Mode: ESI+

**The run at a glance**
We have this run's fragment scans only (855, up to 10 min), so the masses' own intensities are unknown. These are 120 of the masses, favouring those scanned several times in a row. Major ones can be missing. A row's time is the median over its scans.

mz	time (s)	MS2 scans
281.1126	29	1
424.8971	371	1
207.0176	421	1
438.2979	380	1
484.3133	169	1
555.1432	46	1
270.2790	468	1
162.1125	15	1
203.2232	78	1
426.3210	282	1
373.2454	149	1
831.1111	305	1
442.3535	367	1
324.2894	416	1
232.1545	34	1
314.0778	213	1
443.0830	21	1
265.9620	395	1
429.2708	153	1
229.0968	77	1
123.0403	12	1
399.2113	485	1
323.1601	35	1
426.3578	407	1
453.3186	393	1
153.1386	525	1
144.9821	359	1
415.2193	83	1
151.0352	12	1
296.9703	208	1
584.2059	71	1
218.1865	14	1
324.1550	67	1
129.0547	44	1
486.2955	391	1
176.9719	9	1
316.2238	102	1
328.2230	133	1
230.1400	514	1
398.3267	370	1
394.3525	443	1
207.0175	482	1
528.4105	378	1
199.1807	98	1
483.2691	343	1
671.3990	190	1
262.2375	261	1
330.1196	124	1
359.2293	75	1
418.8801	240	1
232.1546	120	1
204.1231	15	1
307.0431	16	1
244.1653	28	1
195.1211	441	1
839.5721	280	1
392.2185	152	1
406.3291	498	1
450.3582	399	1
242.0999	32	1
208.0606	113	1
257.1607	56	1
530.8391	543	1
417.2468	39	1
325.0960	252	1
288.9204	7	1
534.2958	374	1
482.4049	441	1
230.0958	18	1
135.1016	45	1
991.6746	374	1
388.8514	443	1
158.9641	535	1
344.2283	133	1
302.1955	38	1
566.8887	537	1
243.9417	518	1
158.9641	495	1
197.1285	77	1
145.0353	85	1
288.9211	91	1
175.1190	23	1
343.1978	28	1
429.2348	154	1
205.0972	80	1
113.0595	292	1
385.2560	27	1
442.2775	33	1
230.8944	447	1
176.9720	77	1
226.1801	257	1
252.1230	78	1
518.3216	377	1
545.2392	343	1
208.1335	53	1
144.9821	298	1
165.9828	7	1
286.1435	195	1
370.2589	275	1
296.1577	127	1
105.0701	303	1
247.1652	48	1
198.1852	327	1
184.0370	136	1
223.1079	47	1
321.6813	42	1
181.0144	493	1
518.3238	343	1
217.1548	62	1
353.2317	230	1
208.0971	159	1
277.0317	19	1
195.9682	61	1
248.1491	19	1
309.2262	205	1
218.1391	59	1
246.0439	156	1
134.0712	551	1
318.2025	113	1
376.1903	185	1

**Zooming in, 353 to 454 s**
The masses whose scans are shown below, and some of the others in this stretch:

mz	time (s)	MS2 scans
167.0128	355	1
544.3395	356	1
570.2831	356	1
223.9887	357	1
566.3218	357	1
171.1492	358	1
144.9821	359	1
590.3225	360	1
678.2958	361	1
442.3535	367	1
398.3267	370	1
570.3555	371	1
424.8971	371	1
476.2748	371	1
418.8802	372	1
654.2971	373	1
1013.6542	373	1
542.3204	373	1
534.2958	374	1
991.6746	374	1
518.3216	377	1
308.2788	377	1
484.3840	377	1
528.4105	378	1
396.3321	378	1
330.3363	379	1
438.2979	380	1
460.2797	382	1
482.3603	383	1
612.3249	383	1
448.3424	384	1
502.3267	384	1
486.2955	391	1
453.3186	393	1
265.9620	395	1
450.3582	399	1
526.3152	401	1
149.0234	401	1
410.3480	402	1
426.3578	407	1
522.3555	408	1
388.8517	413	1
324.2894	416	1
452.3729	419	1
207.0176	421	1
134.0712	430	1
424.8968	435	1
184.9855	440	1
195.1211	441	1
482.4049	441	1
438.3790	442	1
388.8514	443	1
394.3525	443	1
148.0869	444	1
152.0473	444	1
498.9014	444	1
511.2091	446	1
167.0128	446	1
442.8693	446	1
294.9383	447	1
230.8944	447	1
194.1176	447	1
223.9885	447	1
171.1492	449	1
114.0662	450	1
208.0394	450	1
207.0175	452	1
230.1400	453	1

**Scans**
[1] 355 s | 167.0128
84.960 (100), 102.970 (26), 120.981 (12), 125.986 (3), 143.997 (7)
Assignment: Reads as inorganic or metal-containing ion. (p = 0.80)

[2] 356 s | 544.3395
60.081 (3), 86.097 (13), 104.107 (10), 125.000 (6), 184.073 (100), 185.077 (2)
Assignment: LPC 20:4, C28H50NO7P, [M+H]+; lysophosphatidylcholine by its class-specific fragments. Double-bond position and branching are not determined.
Peak formulas, by exact mass:
- 184.073 C5H15NO4P+
- 125.000 C2H6O4P+
- 104.107 C5H14NO+
- 86.097 C5H12N+

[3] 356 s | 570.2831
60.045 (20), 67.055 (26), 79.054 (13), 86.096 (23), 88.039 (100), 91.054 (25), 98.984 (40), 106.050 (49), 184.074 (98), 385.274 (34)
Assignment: A weak lead: LPS 22:6, C28H44NO9P, [M+H]+. (p = 0.60).
Peak formulas, by exact mass:
- 385.274 C25H37O3+
- 184.074 C5H15NO4P+
- 106.050 C3H8NO3+
- 98.984 H4O4P+
- 91.054 C7H7+
- 88.039 C3H6NO2+
- 86.096 C5H12N+
- 79.054 C6H7+
- 67.055 C5H7+
- 60.045 C2H6NO+

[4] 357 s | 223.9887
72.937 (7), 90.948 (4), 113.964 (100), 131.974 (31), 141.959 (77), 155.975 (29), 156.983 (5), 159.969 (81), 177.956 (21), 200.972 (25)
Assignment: Reads as inorganic or metal-containing ion. (p = 0.80)

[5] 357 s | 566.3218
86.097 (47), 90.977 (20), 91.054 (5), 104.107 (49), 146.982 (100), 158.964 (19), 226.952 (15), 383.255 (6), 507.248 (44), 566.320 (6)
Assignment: Appears at about the same time as scan 2, and the two masses fit one molecule, C28H50NO7P, as [M+H]+ there and [M+Na]+ here. That would make the ion C28H50NNaO7P+.
Peak formulas, by exact mass:
- 566.320 precursor
- 507.248 C25H41NaO7P+ (C3H9N lost)
- 146.982 C2H5NaO4P+
- 104.107 C5H14NO+
- 91.054 C7H7+
- 86.097 C5H12N+

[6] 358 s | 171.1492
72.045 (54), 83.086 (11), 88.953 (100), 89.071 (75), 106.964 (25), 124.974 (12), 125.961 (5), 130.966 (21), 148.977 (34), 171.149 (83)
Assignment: Ion C9H19N2O+, likely [M+H]+ of C9H18N2O; structure open.

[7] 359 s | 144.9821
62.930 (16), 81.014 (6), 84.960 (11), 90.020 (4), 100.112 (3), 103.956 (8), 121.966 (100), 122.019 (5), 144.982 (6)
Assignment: Reads as inorganic or metal-containing ion. (p = 0.80)

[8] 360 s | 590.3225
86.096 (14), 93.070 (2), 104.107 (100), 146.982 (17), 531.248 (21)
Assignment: A weak lead: LPC 22:6, C30H50NO7P, [M+Na]+. (p = 0.58).
Peak formulas, by exact mass:
- 531.248 C27H41NaO7P+ (C3H9N lost)
- 146.982 C2H5NaO4P+
- 104.107 C5H14NO+
- 86.096 C5H12N+

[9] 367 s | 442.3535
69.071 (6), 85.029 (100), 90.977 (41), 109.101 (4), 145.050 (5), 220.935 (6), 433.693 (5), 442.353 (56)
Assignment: Composition C25H48NO5+; not identified further. (p = 0.99).
Peak formulas, by exact mass:
- 442.353 precursor
- 145.050 C6H9O4+
- 85.029 C4H5O2+
- 69.071 C5H9+

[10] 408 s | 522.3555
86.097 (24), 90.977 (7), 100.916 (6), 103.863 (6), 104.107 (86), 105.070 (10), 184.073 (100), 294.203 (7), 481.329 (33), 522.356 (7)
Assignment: Composition C26H53NO7P+; not identified further. (p = 1.00). Class: Glycerophospholipids.
Peak formulas, by exact mass:
- 522.356 precursor
- 481.329 C24H50O7P+ (C2H3N lost)
- 184.073 C5H15NO4P+
- 105.070 C8H9+
- 104.107 C5H14NO+
- 86.097 C5H12N+

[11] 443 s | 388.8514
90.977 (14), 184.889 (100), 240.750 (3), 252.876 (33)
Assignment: Reads as inorganic or metal-containing ion. (p = 0.80)

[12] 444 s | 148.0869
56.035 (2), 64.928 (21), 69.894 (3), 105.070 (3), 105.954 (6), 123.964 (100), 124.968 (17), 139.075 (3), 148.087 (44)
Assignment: Tentative composition C8H10N3+. This scan alone may not settle the call. Much of the strong signal is not assigned to this ion.

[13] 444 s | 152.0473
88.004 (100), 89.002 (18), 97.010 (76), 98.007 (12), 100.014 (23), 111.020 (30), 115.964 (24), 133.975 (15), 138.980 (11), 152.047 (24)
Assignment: Tentative composition C6H11KNO+. Another ion of the same compound would help confirm this. Much of the strong signal is not assigned to this ion.

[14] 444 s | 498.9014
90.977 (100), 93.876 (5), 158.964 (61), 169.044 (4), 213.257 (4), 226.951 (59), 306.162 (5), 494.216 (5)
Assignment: Reads as salt cluster ion. (p = 0.96)

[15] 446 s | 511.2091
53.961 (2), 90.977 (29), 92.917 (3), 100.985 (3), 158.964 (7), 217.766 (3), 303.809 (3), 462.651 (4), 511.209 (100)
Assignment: Tentative composition C30H32NaO6+. This scan alone may not settle the call.

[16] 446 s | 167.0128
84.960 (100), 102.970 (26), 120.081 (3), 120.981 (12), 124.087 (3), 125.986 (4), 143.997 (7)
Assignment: Reads as inorganic or metal-containing ion. (p = 0.80)

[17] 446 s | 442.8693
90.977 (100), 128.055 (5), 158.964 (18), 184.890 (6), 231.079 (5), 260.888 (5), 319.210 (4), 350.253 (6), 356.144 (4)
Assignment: Reads as inorganic or metal-containing ion. (p = 0.80)

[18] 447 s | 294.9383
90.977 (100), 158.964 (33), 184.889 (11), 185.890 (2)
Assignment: Reads as salt cluster ion. (p = 0.80)

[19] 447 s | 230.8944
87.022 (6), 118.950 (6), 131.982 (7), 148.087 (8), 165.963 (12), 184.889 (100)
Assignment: Reads as inorganic or metal-containing ion. (p = 0.80)

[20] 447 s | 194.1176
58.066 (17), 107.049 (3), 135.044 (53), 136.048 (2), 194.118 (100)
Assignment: Tentatively (4-carboxyphenyl)methyl-trimethylazanium, C[N+](C)(C)Cc1ccc(C(=O)O)cc1 (C11H16NO2, [M]+). (p = 0.58).
Chance of each structure for C11H16NO2 [M]+:
- (4-carboxyphenyl)methyl-trimethylazanium, C[N+](C)(C)Cc1ccc(C(=O)O)cc1 58%
- (3-carboxyphenyl)methyl-trimethylazanium, C[N+](C)(C)Cc1cccc(C(=O)O)c1 6%
- not listed 36%
Peak formulas, by exact mass:
- 194.118 precursor
- 135.044 C8H7O2+ (C3H9N lost)
- 107.049 C7H7O+ (C4H9NO lost)
- 58.066 C3H8N+

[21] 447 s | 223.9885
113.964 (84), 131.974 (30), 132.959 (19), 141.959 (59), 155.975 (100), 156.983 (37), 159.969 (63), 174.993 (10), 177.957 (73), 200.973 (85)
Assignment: Reads as inorganic or metal-containing ion. (p = 0.80)

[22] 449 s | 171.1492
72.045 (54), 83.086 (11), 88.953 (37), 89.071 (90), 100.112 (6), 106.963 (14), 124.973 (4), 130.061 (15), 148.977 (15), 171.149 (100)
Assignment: Ion C9H19N2O+, likely [M+H]+ of C9H18N2O; structure open. (p = 0.87).
Chance of each structure for C9H18N2O [M+H]+:
- 3-Cyclohexyl-1,1-dimethylurea, CN(C)C(=O)NC1CCCCC1 31%
- 1-Cyclohexyl-3-ethylurea, CCNC(=O)NC1CCCCC1 4%
- not listed 65%
Peak formulas, by exact mass:
- 171.149 precursor
- 100.112 C6H14N+ (C3H5NO lost)
- 89.071 C3H9N2O+ (C6H10 lost)
- 83.086 C6H11+ (C3H8N2O lost)
- 72.045 C3H6NO+ (C6H13N lost)

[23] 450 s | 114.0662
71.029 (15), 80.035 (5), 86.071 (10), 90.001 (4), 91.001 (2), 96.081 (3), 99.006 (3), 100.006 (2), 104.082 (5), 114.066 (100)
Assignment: Tentative composition C4H8N3O+.

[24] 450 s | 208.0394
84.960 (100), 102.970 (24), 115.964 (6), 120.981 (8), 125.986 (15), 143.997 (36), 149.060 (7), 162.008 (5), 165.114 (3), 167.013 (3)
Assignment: Probably not a sample metabolite as such: calcium adduct ion, CaC7H10N3O2+. (p = 0.80)

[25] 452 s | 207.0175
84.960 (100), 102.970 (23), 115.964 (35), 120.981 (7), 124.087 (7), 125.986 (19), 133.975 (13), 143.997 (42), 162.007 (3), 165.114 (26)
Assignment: Reads as inorganic or metal-containing ion. (p = 0.80)

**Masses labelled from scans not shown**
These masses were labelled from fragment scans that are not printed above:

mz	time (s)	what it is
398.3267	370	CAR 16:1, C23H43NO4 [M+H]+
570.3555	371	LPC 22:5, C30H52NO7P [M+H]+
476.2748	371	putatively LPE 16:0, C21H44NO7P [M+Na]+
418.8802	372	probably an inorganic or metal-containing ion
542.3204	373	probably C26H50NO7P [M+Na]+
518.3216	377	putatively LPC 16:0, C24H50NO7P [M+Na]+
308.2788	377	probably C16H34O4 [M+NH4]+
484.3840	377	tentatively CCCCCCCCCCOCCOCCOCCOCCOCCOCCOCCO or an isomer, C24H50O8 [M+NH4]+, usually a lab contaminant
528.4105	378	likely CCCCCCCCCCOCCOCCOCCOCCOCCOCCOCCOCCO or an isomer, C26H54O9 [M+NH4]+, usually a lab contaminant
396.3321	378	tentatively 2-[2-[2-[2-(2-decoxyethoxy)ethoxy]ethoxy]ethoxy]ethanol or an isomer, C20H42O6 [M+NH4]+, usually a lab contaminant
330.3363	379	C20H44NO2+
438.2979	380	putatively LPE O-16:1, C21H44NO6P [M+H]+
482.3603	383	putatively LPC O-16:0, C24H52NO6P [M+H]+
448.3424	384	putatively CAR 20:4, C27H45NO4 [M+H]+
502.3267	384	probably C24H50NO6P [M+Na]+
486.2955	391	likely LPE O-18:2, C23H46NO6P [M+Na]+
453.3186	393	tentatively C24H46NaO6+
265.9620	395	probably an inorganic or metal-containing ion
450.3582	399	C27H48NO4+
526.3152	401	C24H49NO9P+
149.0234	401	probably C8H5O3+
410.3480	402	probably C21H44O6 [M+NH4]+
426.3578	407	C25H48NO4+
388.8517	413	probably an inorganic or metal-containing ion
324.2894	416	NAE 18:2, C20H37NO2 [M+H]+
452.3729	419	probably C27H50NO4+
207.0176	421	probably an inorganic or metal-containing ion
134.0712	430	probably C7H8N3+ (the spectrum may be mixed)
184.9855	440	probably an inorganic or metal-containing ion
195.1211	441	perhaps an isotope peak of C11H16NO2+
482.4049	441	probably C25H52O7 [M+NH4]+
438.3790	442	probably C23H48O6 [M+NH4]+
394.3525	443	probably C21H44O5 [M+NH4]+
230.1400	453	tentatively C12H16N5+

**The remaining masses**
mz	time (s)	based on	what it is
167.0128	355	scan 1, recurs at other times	probably an inorganic or metal-containing ion (perhaps background, or a peak's tail)
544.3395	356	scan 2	LPC 20:4, C28H50NO7P [M+H]+
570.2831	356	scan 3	tentatively LPS 22:6, C28H44NO9P [M+H]+
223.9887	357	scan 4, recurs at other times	probably an inorganic or metal-containing ion (perhaps background, or a peak's tail)
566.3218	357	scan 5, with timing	probably [M+Na]+ of the molecule that gives 544.3395 (LPC 20:4)
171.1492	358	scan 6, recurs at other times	probably C9H18N2O [M+H]+ (perhaps background, or a peak's tail)
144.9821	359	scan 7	probably an inorganic or metal-containing ion
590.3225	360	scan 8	tentatively LPC 22:6, C30H50NO7P [M+Na]+
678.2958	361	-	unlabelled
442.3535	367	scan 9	C25H48NO5+
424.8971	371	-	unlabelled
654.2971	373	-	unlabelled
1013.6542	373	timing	probably [2M+Na]+ of the molecule that gives 518.3216 (putatively LPC 16:0)
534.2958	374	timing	probably [M+K]+ of the molecule that gives 518.3216 (putatively LPC 16:0)
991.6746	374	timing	probably [2M+H]+ of the molecule that gives 518.3216 (putatively LPC 16:0)
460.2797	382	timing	probably [M+Na]+ of the molecule that gives 438.2979 (putatively LPE O-16:1)
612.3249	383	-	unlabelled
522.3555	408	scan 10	C26H53NO7P+
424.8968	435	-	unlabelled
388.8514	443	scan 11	probably an inorganic or metal-containing ion
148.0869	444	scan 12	tentatively C8H10N3+ (the spectrum may be mixed)
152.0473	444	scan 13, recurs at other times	tentatively C6H11KNO+ (the spectrum may be mixed) (perhaps background, or a peak's tail)
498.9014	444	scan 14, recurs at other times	probably a salt cluster ion (perhaps background, or a peak's tail)
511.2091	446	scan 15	tentatively C30H32NaO6+
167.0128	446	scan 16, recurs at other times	probably an inorganic or metal-containing ion (perhaps background, or a peak's tail)
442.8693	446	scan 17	probably an inorganic or metal-containing ion
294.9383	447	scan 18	probably a salt cluster ion
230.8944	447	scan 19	probably an inorganic or metal-containing ion
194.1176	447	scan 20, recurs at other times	tentatively (4-carboxyphenyl)methyl-trimethylazanium, C11H16NO2 [M]+, usually a lab contaminant (perhaps background, or a peak's tail)
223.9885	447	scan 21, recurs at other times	probably an inorganic or metal-containing ion (perhaps background, or a peak's tail)
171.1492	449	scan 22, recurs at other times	probably C9H18N2O [M+H]+ (perhaps background, or a peak's tail)
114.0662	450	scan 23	tentatively C4H8N3O+
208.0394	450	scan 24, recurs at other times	probably a calcium adduct ion (perhaps background, or a peak's tail)
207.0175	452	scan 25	probably an inorganic or metal-containing ion

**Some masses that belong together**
- At 356 s, 2 masses probably come from one molecule, LPC 20:4 (C28H50NO7P): 544.3395 [M+H]+ and 566.3218 [M+Na]+.
- At 377 s, 4 masses probably come from one molecule, putatively LPC 16:0 (C24H50NO7P): 518.3216 [M+Na]+, 534.2958 [M+K]+, 991.6746 [2M+H]+ and 1013.6542 [2M+Na]+.
- At 380 s, 2 masses probably come from one molecule, putatively LPE O-16:1 (C21H44NO6P): 438.2979 [M+H]+ and 460.2797 [M+Na]+.